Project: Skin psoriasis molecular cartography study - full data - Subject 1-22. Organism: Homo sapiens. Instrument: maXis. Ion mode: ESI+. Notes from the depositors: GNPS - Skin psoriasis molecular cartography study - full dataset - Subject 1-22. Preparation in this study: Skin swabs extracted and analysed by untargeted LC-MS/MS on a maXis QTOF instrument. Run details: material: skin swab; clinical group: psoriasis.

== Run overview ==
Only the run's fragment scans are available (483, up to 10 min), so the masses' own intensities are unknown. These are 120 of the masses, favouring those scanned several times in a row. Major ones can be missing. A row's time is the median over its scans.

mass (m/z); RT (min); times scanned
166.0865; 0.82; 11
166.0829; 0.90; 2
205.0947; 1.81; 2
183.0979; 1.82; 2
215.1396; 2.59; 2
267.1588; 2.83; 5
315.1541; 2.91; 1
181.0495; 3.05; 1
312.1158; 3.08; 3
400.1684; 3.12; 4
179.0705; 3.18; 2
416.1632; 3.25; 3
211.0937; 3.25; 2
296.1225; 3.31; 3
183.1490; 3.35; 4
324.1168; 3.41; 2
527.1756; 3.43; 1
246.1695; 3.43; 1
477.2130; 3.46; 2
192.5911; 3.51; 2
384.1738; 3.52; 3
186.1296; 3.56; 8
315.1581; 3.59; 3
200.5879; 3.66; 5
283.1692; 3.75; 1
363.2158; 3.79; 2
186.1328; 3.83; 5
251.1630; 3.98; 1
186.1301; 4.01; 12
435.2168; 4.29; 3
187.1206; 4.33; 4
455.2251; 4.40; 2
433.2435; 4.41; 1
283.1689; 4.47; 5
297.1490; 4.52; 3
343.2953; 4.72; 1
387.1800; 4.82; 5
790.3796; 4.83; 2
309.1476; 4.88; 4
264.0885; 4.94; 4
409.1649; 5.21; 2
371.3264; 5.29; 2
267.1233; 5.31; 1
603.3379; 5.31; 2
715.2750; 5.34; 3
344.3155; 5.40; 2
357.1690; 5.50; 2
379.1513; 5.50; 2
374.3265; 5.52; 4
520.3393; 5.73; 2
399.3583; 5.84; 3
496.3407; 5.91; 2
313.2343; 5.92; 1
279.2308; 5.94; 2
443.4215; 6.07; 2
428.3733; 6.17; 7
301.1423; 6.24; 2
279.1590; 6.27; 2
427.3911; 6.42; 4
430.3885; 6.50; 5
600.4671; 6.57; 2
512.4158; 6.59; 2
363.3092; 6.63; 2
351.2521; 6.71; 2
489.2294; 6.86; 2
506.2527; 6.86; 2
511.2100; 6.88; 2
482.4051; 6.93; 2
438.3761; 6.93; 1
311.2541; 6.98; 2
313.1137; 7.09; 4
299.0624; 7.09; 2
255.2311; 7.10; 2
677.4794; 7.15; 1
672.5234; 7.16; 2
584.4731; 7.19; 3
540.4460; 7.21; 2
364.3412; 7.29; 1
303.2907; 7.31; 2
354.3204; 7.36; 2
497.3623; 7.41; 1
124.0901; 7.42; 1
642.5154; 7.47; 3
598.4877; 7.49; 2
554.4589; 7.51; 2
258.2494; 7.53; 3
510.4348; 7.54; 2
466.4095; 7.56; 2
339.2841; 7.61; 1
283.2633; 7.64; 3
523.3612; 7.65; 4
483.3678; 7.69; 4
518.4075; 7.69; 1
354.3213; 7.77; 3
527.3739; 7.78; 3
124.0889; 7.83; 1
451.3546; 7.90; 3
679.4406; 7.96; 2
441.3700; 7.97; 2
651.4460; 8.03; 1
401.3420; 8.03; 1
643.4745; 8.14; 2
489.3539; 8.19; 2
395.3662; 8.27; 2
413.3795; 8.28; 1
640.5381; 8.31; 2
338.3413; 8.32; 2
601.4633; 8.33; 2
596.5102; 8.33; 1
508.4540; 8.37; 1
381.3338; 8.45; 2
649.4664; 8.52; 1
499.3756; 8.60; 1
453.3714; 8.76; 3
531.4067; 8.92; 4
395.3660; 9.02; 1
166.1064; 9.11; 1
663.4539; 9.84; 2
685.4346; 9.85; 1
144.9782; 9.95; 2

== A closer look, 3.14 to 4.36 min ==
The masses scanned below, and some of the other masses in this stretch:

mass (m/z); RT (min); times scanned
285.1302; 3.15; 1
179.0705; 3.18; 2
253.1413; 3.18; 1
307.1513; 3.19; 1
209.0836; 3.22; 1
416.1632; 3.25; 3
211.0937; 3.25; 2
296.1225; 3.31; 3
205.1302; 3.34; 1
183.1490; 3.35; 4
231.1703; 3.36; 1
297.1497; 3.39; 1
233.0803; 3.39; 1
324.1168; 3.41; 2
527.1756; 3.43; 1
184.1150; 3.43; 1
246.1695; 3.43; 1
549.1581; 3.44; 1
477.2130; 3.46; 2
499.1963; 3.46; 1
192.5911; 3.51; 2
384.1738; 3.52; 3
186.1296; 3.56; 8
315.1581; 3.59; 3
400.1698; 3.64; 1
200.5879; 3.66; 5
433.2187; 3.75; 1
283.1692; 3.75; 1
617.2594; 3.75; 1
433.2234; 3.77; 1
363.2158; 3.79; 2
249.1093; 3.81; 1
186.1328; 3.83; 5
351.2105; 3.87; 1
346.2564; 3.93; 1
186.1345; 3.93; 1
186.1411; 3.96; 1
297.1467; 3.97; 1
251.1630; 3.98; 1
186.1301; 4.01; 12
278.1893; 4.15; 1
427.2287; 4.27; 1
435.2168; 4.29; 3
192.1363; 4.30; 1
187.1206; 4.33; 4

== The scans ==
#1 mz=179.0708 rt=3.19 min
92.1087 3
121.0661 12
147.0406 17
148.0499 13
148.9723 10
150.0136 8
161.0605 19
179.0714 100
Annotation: Likely formula C10H10O3 ([M+H]+, ion C10H11O3+).

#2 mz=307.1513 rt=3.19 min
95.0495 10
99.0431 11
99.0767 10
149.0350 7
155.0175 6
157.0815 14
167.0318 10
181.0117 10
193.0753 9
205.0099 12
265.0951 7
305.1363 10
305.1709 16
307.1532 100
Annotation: Ion formula probably C15H24NaO5+.

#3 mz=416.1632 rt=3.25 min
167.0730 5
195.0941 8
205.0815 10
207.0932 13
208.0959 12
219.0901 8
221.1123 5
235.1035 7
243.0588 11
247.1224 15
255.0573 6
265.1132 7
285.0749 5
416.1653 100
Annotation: No confident match or formula.

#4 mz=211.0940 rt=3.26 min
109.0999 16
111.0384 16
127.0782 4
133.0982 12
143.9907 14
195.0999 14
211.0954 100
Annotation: Ion formula probably C9H16NaO4+.

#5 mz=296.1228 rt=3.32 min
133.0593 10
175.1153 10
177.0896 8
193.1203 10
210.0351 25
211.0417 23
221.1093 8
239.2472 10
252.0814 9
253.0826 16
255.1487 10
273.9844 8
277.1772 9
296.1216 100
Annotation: Ion formula C17H18N3S+; adduct and structure open.

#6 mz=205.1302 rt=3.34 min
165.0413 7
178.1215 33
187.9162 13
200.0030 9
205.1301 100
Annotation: Ion formula probably C10H18N2NaO+. This scan alone may not settle the call.

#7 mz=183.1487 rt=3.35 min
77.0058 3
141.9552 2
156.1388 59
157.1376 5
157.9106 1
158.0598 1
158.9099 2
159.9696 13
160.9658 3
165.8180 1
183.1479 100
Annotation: Likely formula C10H18N2O ([M+H]+, ion C10H19N2O+). This scan alone may not settle the call. (p = 0.86).
Assigned peaks: 183.1479 C10H19N2O+ (precursor); 156.1388 C9H18NO+

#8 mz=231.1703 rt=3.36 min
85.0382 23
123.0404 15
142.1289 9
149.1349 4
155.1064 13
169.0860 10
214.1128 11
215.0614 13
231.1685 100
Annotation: Ion formula probably C11H23N2O3+.

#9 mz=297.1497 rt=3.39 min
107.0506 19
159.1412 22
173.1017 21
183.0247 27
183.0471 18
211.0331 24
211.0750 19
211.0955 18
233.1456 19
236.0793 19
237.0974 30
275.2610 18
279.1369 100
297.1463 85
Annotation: Ion formula C19H21O3+; adduct and structure open. This scan alone may not settle the call. Much of the strong signal is not assigned to this ion.

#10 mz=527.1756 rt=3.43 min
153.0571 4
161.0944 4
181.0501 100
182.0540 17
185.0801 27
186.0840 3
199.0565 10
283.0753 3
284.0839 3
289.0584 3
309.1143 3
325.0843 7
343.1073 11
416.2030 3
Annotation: Likely formula C24H30O13 ([M+H]+, ion C24H31O13+). This scan alone may not settle the call. (p = 0.75).
Assigned peaks: 185.0801 C9H13O4+; 181.0501 C9H9O4+
Candidates for C24H30O13 [M+H]+, with the chance of each: COc1cc(C(=O)OCC2OC(Oc3cc(OC)c(OC)c(OC)c3)C(O)C(O)C2O)cc(OC)c1O 0.16; other 0.84

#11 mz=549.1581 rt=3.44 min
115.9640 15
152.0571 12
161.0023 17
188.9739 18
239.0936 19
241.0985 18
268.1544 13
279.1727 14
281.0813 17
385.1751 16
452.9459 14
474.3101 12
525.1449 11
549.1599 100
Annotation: Elutes with scan 10, and together they fit one molecule, C24H30O13, as [M+H]+ there and [M+Na]+ here. So this ion is probably C24H30NaO13+.

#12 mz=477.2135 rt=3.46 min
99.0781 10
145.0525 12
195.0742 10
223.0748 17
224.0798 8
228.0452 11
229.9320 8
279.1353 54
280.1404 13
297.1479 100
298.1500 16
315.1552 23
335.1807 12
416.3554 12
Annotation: Ion formula probably C25H33O9+. This scan alone may not settle the call.

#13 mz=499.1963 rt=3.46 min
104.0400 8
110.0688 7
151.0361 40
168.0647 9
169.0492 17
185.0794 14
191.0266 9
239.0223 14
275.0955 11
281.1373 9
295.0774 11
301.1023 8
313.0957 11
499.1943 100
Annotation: Ion formula probably C25H32NaO9+. Another ion of the same compound would help confirm this. (p = 0.50).
Assigned peaks: 499.1943 C25H32NaO9+ (precursor); 301.1023 C15H18NaO5+; 295.0774 C12H16NaO7+; 169.0492 C8H9O4+; 151.0361 C6H8NaO3+

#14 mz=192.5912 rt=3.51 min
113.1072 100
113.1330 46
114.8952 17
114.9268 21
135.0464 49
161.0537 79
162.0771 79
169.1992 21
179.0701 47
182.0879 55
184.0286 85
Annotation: Unassigned.

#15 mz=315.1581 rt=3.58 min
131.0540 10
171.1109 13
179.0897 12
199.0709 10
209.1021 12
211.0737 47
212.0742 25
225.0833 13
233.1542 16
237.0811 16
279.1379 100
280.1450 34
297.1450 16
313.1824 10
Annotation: Likely formula C19H22O4 ([M+H]+, ion C19H23O4+). (p = 0.79).
Assigned peaks: 280.1450 C19H20O2+•; 279.1379 C19H19O2+; 233.1542 C15H21O2+; 211.0737 C14H11O2+

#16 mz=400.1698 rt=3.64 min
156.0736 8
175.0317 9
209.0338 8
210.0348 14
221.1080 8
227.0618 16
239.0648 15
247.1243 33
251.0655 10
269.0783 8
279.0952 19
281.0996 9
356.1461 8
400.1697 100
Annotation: Likely formula C21H25N3O3S ([M+H]+, ion C21H26N3O3S+). This scan alone may not settle the call. (p = 0.84).
Assigned peaks: 400.1697 C21H26N3O3S+ (precursor); 281.0996 C18H17OS+; 279.0952 C17H15N2S+; 269.0783 C14H11N3O3+•; 239.0648 C14H11N2S+; 227.0618 C13H11N2S+; 221.1080 C15H13N2+; 175.0317 C9H7N2S+

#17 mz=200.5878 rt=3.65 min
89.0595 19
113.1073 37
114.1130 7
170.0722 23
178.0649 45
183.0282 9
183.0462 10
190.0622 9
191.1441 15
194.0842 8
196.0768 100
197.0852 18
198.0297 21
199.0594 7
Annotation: Unassigned.

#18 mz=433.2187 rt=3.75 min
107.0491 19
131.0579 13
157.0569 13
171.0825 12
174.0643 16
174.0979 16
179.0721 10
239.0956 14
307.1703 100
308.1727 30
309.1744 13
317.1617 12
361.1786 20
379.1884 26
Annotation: Ion formula probably C24H33O7+. This scan alone may not settle the call. (p = 0.67).
Assigned peaks: 379.1884 C24H27O4+; 361.1786 C24H25O3+; 307.1703 C21H23O2+; 107.0491 C7H7O+

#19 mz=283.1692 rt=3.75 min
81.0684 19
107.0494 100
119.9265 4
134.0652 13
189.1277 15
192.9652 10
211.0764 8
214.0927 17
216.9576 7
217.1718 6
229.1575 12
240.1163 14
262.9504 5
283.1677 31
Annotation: Ion formula probably C19H23O2+. (p = 0.88).
Assigned peaks: 283.1677 C19H23O2+ (precursor); 229.1575 C16H21O+; 211.0764 C14H11O2+; 189.1277 C13H17O+; 107.0494 C7H7O+

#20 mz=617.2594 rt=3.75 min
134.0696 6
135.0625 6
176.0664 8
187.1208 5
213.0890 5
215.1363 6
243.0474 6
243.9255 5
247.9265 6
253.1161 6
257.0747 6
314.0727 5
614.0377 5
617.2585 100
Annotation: Ion formula probably C30H42NaO12+. This scan alone may not settle the call.

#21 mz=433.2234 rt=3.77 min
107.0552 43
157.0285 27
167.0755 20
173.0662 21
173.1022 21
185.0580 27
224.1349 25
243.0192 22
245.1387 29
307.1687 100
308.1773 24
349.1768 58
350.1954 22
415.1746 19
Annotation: Ion formula probably C24H33O7+. This scan alone may not settle the call. Much of the strong signal is not assigned to this ion.

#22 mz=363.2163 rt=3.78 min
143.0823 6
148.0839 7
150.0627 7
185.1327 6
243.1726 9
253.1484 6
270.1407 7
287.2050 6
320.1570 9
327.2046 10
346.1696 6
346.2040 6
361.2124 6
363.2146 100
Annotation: Ion formula C21H31O5+; adduct and structure open. This scan alone may not settle the call.

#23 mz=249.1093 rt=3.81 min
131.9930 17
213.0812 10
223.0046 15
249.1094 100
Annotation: Ion formula C12H18NaO4+; adduct and structure open. This scan alone may not settle the call.

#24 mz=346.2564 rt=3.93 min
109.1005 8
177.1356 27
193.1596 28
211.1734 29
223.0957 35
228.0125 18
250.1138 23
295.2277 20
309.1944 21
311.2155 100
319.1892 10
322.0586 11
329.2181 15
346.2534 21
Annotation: Ion formula probably C18H36NO5+. This scan alone may not settle the call.

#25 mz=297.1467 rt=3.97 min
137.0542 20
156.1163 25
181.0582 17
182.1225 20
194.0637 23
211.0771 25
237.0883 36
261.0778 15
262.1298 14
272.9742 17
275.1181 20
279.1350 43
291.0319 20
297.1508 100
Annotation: Ion formula probably C19H21O3+. This scan alone may not settle the call. Much of the strong signal is not assigned to this ion.

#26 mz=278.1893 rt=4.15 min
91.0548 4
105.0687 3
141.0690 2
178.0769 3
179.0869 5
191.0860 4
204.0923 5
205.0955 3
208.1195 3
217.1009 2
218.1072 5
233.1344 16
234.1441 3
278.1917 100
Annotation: Ion formula C20H24N+; adduct and structure open. This scan alone may not settle the call.

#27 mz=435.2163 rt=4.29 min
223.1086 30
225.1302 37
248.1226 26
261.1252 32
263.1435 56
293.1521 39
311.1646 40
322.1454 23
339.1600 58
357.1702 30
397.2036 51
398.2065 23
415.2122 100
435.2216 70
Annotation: Losses from the precursor: HF to 415.2122, C6H6 to 357.1702.

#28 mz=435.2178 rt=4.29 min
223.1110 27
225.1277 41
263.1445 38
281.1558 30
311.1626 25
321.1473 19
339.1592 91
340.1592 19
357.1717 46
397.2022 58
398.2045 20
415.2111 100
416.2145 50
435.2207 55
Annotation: [M+H]+ of C24H31FO6; best candidate, uncertain: Triamcinolone acetonide, CC1(C)OC2CC3C4CCC5=CC(=O)C=CC5(C)C4(F)C(O)CC3(C)C2(C(=O)CO)O1. (p = 0.68). Likely class: Steroids and steroid derivatives.
Assigned peaks: 435.2207 C24H32FO6+ (precursor); 415.2111 C24H31O6+; 357.1717 C18H26FO6+; 281.1558 C16H22FO3+; 263.1445 C16H20FO2+
Candidates for C24H31FO6 [M+H]+, with the chance of each: Triamcinolone acetonide, CC1(C)OC2CC3C4CCC5=CC(=O)C=CC5(C)C4(F)C(O)CC3(C)C2(C(=O)CO)O1 0.68; other 0.32

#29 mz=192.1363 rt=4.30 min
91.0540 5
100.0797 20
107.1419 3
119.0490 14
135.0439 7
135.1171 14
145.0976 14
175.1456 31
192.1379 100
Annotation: Fragments with one fitting formula: 91.0540 C7H7+. Possible markers: 91.0540 (benzyl or tropylium).

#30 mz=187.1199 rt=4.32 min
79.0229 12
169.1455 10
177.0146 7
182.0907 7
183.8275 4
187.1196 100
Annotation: Ion formula probably C10H16N2Na+. Another ion of the same compound would help confirm this.

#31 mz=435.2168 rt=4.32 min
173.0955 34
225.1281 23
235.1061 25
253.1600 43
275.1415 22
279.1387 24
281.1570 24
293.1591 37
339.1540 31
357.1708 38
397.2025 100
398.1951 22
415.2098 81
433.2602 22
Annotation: [M+H]+ of C24H31FO6; best candidate, uncertain: Triamcinolone acetonide, CC1(C)OC2CC3C4CCC5=CC(=O)C=CC5(C)C4(F)C(O)CC3(C)C2(C(=O)CO)O1. (p = 0.59). Likely class: Steroids and steroid derivatives.
Assigned peaks: 415.2098 C24H31O6+; 357.1708 C18H26FO6+; 279.1387 C16H20FO3+; 173.0955 C12H13O+
Candidates for C24H31FO6 [M+H]+, with the chance of each: Triamcinolone acetonide, CC1(C)OC2CC3C4CCC5=CC(=O)C=CC5(C)C4(F)C(O)CC3(C)C2(C(=O)CO)O1 0.59; CC1(C)OC2CC3C4CCC56C=CC(=O)C5C6(C)C4(F)C(O)CC3(C)C2(C(=O)CO)O1 0.04; CC1(C)OC2CC3C4CC(F)C5CC(=O)C=CC5(C)C45OC5CC3(C)C2(C(=O)CO)O1 (in silico) 0.03; other 0.34

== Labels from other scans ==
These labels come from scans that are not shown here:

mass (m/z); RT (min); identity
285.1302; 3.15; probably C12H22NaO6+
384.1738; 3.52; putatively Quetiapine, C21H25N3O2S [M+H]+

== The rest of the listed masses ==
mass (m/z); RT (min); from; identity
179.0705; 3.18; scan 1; probably C10H10O3 [M+H]+
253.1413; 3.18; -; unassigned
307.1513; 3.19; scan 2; tentatively C15H24NaO5+
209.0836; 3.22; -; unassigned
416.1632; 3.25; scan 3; unassigned
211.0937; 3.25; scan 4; tentatively C9H16NaO4+
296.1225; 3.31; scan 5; probably C17H18N3S+
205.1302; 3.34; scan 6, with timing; probably [M+Na]+ of the molecule that gives 183.1490 (C10H18N2O)
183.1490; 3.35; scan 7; probably C10H18N2O [M+H]+
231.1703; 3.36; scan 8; tentatively C11H23N2O3+
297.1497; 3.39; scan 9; probably C19H21O3+ (the spectrum may be mixed)
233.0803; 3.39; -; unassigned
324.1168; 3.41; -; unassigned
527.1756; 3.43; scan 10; probably C24H30O13 [M+H]+
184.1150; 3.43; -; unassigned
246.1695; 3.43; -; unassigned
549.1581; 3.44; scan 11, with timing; probably [M+Na]+ of the molecule that gives 527.1756 (C24H30O13)
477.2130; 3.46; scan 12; tentatively C25H33O9+
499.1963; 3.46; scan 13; tentatively C25H32NaO9+
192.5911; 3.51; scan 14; unassigned
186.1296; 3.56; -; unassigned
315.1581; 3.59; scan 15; probably C19H22O4 [M+H]+
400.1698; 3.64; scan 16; probably C21H25N3O3S [M+H]+
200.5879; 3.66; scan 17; unassigned
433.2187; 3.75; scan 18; tentatively C24H33O7+
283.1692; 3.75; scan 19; tentatively C19H23O2+
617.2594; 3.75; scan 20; tentatively C30H42NaO12+
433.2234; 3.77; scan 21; tentatively C24H33O7+ (the spectrum may be mixed)
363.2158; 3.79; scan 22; probably C21H31O5+
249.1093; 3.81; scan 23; probably C12H18NaO4+
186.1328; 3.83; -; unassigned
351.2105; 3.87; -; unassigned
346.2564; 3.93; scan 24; tentatively C18H36NO5+
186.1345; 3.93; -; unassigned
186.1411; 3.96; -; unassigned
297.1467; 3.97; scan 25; tentatively C19H21O3+ (the spectrum may be mixed)
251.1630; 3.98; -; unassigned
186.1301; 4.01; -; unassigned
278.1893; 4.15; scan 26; probably C20H24N+
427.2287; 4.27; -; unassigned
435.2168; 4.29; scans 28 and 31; tentatively Triamcinolone acetonide, C24H31FO6 [M+H]+
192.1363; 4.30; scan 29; unassigned
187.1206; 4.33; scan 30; tentatively C10H16N2Na+

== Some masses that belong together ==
- At 3.35 min, 2 masses probably come from one molecule, C10H18N2O: 183.1490 [M+H]+ and 205.1302 [M+Na]+.
- At 3.43 min, 2 masses probably come from one molecule, C24H30O13: 527.1756 [M+H]+ and 549.1581 [M+Na]+.